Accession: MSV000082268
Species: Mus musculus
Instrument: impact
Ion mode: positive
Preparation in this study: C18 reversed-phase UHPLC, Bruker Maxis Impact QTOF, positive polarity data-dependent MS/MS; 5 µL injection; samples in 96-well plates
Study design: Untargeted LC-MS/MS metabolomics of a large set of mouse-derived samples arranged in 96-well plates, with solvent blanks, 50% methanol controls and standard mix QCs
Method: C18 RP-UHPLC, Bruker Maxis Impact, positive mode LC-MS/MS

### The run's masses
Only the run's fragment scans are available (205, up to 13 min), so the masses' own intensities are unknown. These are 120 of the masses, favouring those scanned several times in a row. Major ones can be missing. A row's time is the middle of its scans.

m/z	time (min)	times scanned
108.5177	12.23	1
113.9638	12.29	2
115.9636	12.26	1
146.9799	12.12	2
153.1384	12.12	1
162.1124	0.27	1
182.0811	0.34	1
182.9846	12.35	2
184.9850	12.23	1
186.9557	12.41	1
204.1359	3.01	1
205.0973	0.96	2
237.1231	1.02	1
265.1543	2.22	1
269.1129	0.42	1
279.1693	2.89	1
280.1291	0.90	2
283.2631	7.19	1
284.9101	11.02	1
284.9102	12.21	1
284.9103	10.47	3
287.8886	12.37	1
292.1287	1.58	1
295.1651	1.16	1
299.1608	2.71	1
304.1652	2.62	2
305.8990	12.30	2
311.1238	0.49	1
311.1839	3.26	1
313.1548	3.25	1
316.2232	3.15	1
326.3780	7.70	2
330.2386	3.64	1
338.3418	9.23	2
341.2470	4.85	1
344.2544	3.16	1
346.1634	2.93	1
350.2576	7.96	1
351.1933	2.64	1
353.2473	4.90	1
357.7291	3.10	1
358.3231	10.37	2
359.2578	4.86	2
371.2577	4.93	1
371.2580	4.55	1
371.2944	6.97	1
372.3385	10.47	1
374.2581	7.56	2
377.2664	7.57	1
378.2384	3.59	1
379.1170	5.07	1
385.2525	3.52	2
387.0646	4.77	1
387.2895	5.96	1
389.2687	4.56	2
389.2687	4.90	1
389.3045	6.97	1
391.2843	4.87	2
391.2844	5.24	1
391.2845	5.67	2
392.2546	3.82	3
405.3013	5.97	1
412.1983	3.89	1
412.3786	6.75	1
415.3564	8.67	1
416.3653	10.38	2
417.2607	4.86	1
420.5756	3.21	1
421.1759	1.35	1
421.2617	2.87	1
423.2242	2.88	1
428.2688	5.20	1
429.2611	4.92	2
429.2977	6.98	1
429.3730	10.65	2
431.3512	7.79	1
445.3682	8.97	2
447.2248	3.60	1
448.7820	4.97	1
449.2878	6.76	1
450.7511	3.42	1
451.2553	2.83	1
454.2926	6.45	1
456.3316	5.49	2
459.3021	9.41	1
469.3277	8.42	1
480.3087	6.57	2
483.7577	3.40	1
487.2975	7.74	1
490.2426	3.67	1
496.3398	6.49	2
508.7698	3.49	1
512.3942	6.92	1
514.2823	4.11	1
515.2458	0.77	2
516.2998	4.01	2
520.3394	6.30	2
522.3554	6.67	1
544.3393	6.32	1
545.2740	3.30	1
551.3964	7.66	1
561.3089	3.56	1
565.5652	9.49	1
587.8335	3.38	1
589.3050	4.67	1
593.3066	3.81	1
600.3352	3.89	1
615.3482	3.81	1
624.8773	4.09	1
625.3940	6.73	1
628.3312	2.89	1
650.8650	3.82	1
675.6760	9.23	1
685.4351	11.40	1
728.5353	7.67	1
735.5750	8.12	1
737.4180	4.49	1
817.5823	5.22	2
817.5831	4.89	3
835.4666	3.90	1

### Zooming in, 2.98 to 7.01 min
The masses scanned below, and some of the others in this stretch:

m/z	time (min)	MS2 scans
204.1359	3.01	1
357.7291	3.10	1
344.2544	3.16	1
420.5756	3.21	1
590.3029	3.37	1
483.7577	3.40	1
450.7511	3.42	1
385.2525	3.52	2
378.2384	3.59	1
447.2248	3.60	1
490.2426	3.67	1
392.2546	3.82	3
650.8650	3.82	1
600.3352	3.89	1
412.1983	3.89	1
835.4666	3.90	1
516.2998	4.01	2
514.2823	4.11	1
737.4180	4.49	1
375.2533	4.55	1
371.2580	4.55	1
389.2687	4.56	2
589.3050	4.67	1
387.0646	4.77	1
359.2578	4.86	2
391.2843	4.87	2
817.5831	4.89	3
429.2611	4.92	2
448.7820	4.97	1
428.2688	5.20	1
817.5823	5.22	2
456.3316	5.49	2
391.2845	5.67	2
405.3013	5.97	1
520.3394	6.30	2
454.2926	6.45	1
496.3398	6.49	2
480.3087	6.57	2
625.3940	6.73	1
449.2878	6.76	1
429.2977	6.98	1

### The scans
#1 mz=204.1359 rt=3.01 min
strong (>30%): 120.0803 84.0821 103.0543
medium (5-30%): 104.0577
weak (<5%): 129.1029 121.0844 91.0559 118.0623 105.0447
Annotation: Fragments with one fitting formula: 120.0803 C8H10N+. Commonly read as 120.0803 (phenylalanine immonium), though other structures fit.

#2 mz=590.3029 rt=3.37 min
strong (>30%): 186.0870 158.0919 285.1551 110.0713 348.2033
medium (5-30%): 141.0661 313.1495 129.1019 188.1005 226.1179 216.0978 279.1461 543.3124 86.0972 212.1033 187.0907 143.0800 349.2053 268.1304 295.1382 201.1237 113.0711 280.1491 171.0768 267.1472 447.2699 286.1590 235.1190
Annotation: Fragments with one fitting formula: 158.0919 C6H12N3O2+, 141.0661 C6H9N2O2+, 129.1019 C6H13N2O+, 113.0711 C5H9N2O+, 110.0713 C5H8N3+. Commonly read as 110.0713 (histidine immonium), though other structures fit.

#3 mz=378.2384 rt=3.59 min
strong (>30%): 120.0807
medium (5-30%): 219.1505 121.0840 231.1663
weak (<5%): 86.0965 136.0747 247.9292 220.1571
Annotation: Likely formula C20H31N3O4 ([M+H]+, ion C20H32N3O4+). Estimated probability 0.97.
Structure candidates for C20H31N3O4 [M+H]+, most likely first: Phe-Val-Ile, CCC(C)C(NC(=O)C(NC(=O)C(N)Cc1ccccc1)C(C)C)C(=O)O (0.05); Phe-Leu-Val, CC(C)CC(NC(=O)C(N)Cc1ccccc1)C(=O)NC(C(=O)O)C(C)C (0.05); Phe-Ile-Val, CCC(C)C(NC(=O)C(N)Cc1ccccc1)C(=O)NC(C(=O)O)C(C)C (0.04); none of these (0.86)
Peaks: 86.0965 C5H12N+; 120.0807 C8H10N+; 136.0747 C8H10NO+

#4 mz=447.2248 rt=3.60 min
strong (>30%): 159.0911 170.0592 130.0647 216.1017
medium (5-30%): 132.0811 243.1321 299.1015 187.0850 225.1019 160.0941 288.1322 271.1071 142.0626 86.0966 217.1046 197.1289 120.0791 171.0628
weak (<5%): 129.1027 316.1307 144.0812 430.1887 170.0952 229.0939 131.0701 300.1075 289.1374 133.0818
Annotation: Likely formula C22H30N4O6 ([M+H]+, ion C22H31N4O6+). Estimated probability 0.99.
Structure candidates for C22H30N4O6 [M+H]+, most likely first: CC(C)CC(NC(=O)C(CCC(=O)O)NC(=O)C(N)Cc1c[nH]c2ccccc12)C(=O)O (0.13); CCC(C)C(NC(=O)C(CCC(=O)O)NC(=O)C(N)Cc1c[nH]c2ccccc12)C(=O)O (0.07); none of these (0.80)
Peaks: 86.0966 C5H12N+; 129.1027 C6H13N2O+; 130.0647 C9H8N+; 132.0811 C9H10N+; 144.0812 C10H10N+; 159.0911 C10H11N2+; 170.0592 C11H8NO+; 197.1289 C10H17N2O2+; 216.1017 C13H14NO2+; 225.1019 C14H13N2O+; 271.1071 C15H15N2O3+; 299.1015 C16H15N2O4+

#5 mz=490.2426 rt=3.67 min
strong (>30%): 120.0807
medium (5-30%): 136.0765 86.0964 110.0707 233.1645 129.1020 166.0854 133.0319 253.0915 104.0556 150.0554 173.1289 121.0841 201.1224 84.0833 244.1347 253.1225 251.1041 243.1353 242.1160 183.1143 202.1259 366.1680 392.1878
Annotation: Fragments with one fitting formula: 129.1020 C6H13N2O+, 120.0807 C8H10N+, 110.0707 C5H8N3+, 86.0964 C5H12N+. Commonly read as 120.0807 (phenylalanine immonium), 110.0707 (histidine immonium), 86.0964 (leucine or isoleucine immonium), though other structures fit.

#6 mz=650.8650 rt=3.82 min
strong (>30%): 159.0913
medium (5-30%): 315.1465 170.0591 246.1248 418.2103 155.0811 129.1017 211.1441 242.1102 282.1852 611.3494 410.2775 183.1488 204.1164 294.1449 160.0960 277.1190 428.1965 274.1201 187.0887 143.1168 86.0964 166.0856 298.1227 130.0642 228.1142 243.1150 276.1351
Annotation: Fragments with one fitting formula: 159.0913 C10H11N2+, 155.0811 C7H11N2O2+, 129.1017 C6H13N2O+, 86.0964 C5H12N+. Commonly read as 159.0913 (tryptophan immonium), though other structures fit.

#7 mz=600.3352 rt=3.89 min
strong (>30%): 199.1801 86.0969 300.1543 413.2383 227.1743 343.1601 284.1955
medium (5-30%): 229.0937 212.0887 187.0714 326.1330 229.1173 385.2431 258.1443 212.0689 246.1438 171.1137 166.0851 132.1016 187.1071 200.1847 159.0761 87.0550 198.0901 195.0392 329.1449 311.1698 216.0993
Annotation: Fragments with one fitting formula: 159.0761 C6H11N2O3+, 132.1016 C6H14NO2+, 87.0550 C3H7N2O+.

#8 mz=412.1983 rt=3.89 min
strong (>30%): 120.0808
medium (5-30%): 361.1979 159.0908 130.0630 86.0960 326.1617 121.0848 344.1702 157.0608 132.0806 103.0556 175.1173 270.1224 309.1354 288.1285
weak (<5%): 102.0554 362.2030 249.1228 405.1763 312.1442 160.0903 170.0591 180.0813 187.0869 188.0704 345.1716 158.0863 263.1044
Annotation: Fragments with one fitting formula: 157.0608 C6H9N2O3+, 132.0806 C9H10N+, 120.0808 C8H10N+, 86.0960 C5H12N+. Commonly read as 120.0808 (phenylalanine immonium), though other structures fit.

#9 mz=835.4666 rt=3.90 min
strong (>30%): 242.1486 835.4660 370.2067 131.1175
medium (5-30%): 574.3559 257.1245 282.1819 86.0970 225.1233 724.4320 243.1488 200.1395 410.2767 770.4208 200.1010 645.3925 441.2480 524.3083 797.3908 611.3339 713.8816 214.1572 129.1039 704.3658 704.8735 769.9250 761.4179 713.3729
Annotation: Fragments with one fitting formula: 131.1175 C6H15N2O+.

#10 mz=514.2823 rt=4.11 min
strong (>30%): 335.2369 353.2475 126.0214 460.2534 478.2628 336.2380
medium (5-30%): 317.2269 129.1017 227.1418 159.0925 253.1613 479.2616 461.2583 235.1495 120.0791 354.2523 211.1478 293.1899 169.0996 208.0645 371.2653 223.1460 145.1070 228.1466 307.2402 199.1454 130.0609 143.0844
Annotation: [M+H]+ of C26H43NO7S; best candidate, uncertain: 7-oxo-taurodeoxycholate, CC(CCC(=O)NCCS(=O)(=O)O)C1CCC2C3C(=O)CC4CC(O)CCC4(C)C3CC(O)C12C. Estimated probability 0.68.
Structure candidates for C26H43NO7S [M+H]+, most likely first: 7-oxo-taurodeoxycholate, CC(CCC(=O)NCCS(=O)(=O)O)C1CCC2C3C(=O)CC4CC(O)CCC4(C)C3CC(O)C12C (0.68); none of these (0.32)
Peaks: 126.0214 C2H8NO3S+; 143.0844 C11H11+; 211.1478 C16H19+; 227.1418 C16H19O+; 253.1613 C15H25OS+; 317.2269 C24H29+; 335.2369 C24H31O+; 353.2475 C24H33O2+; 478.2628 C26H40NO5S+ loss of 2 H2O

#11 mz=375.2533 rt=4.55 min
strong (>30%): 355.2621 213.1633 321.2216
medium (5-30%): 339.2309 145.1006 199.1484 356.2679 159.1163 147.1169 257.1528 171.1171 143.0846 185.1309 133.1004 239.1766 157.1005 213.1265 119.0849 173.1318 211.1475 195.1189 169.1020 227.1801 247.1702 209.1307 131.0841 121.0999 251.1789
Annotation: Composition C23H35O4+; not identified further. Estimated probability 0.98.
Structure candidates for C23H36O5 [M+H-H2O]+, most likely first: CC(CC(=O)O)C1CCC2C3C(O)CC4CC(=O)CCC4(C)C3CC(O)C12C (0.23); CC(CCC(=O)O)C1CCC2C3C(O)CC4CC(O)CCC4(C)C3CC3OC312 (0.13); none of these (0.64)
Peaks: 119.0849 C9H11+; 133.1004 C10H13+; 143.0846 C11H11+; 145.1006 C11H13+; 147.1169 C11H15+; 157.1005 C12H13+; 159.1163 C12H15+; 171.1171 C13H15+; 173.1318 C13H17+; 199.1484 C15H19+; 211.1475 C16H19+; 213.1265 C15H17O+; 213.1633 C16H21+; 257.1528 C17H21O2+; 321.2216 C23H29O+ loss of 3 H2O; 339.2309 C23H31O2+ loss of 2 H2O

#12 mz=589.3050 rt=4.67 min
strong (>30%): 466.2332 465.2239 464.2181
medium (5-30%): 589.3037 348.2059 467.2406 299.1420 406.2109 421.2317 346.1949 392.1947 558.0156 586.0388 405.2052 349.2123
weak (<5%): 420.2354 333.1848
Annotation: Likely formula C33H40N4O6 ([M+H]+, ion C33H41N4O6+). Estimated probability 0.85.
Structure candidates for C33H40N4O6 [M+H]+, most likely first: CC=C1C(=CC2=NC(=Cc3[nH]c(CC4NC(=O)C(CC)=C4C)c(C)c3CCC(=O)O)C(CCC(=O)O)=C2C)NC(=O)C1C (in silico) (0.13); none of these (0.87)
Peaks: 299.1420 C22H19O+; 333.1848 C23H25O2+; 348.2059 C22H26N3O+; 405.2052 C26H29O4+; 406.2109 C24H28N3O3+; 421.2317 C22H33N2O6+; 464.2181 C26H30N3O5+; 465.2239 C26H31N3O5+•; 466.2332 C26H32N3O5+; 467.2406 C26H33N3O5+•; 589.3037 precursor

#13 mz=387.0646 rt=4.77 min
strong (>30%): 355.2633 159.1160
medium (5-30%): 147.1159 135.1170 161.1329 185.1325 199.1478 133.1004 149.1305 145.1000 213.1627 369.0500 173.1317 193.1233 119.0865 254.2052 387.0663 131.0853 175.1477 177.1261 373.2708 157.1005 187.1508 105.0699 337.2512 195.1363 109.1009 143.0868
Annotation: Fragments with one fitting formula: 173.1317 C13H17+, 157.1005 C12H13+, 135.1170 C10H15+, 131.0853 C10H11+, 109.1009 C8H13+, 105.0699 C8H9+.

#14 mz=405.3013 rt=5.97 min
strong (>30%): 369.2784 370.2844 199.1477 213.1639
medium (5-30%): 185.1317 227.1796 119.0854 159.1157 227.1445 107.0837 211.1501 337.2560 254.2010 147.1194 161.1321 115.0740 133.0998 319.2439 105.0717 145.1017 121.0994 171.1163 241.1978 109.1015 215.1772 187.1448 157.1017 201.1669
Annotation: [M+H-H2O]+ of C25H42O5; probably Cholic Acid, Methyl Ester, COC(=O)CCC(C)C1CCC2C3C(O)CC4CC(O)CCC4(C)C3CC(O)C12C or a near isomer. Estimated probability 0.73. Class: Steroids and steroid derivatives.
Peaks: 109.1015 C8H13+; 119.0854 C9H11+; 145.1017 C11H13+; 157.1017 C12H13+; 159.1157 C12H15+; 161.1321 C12H17+; 171.1163 C13H15+; 185.1317 C14H17+; 199.1477 C15H19+; 213.1639 C16H21+; 227.1796 C17H23+; 369.2784 C25H37O2+ loss of 2 H2O

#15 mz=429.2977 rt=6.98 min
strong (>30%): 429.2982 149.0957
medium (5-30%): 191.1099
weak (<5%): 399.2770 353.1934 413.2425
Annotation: Best ion formula, uncertain: C25H42NaO4+. This ion alone may not settle the call. Estimated probability 0.74.
Peaks: 149.0957 C10H13O+; 429.2982 precursor

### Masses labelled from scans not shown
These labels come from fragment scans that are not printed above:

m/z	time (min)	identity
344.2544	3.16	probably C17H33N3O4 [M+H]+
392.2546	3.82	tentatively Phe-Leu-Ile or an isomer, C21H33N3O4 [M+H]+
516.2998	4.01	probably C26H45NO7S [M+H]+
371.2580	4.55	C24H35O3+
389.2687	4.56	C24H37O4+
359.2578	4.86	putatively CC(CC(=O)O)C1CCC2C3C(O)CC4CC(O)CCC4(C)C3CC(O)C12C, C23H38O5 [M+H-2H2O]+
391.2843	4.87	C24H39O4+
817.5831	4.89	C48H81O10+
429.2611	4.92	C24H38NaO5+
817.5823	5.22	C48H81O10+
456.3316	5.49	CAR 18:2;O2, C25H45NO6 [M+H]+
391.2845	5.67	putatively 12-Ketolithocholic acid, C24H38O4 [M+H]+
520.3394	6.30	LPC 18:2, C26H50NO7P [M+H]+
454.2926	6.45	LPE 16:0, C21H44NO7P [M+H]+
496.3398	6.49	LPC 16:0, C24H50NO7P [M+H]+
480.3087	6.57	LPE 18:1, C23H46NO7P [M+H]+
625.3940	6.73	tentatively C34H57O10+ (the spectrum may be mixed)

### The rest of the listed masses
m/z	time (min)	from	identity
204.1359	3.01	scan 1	unassigned
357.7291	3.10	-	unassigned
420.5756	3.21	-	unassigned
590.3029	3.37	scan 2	unassigned
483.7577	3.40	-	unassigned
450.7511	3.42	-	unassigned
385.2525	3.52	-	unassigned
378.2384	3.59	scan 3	probably C20H31N3O4 [M+H]+
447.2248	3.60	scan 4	probably C22H30N4O6 [M+H]+
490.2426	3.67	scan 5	unassigned
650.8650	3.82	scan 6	unassigned
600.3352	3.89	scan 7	unassigned
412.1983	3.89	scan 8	unassigned
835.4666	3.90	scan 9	unassigned
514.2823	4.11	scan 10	tentatively 7-oxo-taurodeoxycholate, C26H43NO7S [M+H]+
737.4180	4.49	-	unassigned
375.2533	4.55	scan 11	C23H35O4+
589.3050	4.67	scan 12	probably C33H40N4O6 [M+H]+
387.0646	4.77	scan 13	unassigned
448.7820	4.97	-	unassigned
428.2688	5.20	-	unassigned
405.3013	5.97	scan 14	likely Cholic Acid, Methyl Ester or an isomer, C25H42O5 [M+H-H2O]+
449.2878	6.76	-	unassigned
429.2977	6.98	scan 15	tentatively C25H42NaO4+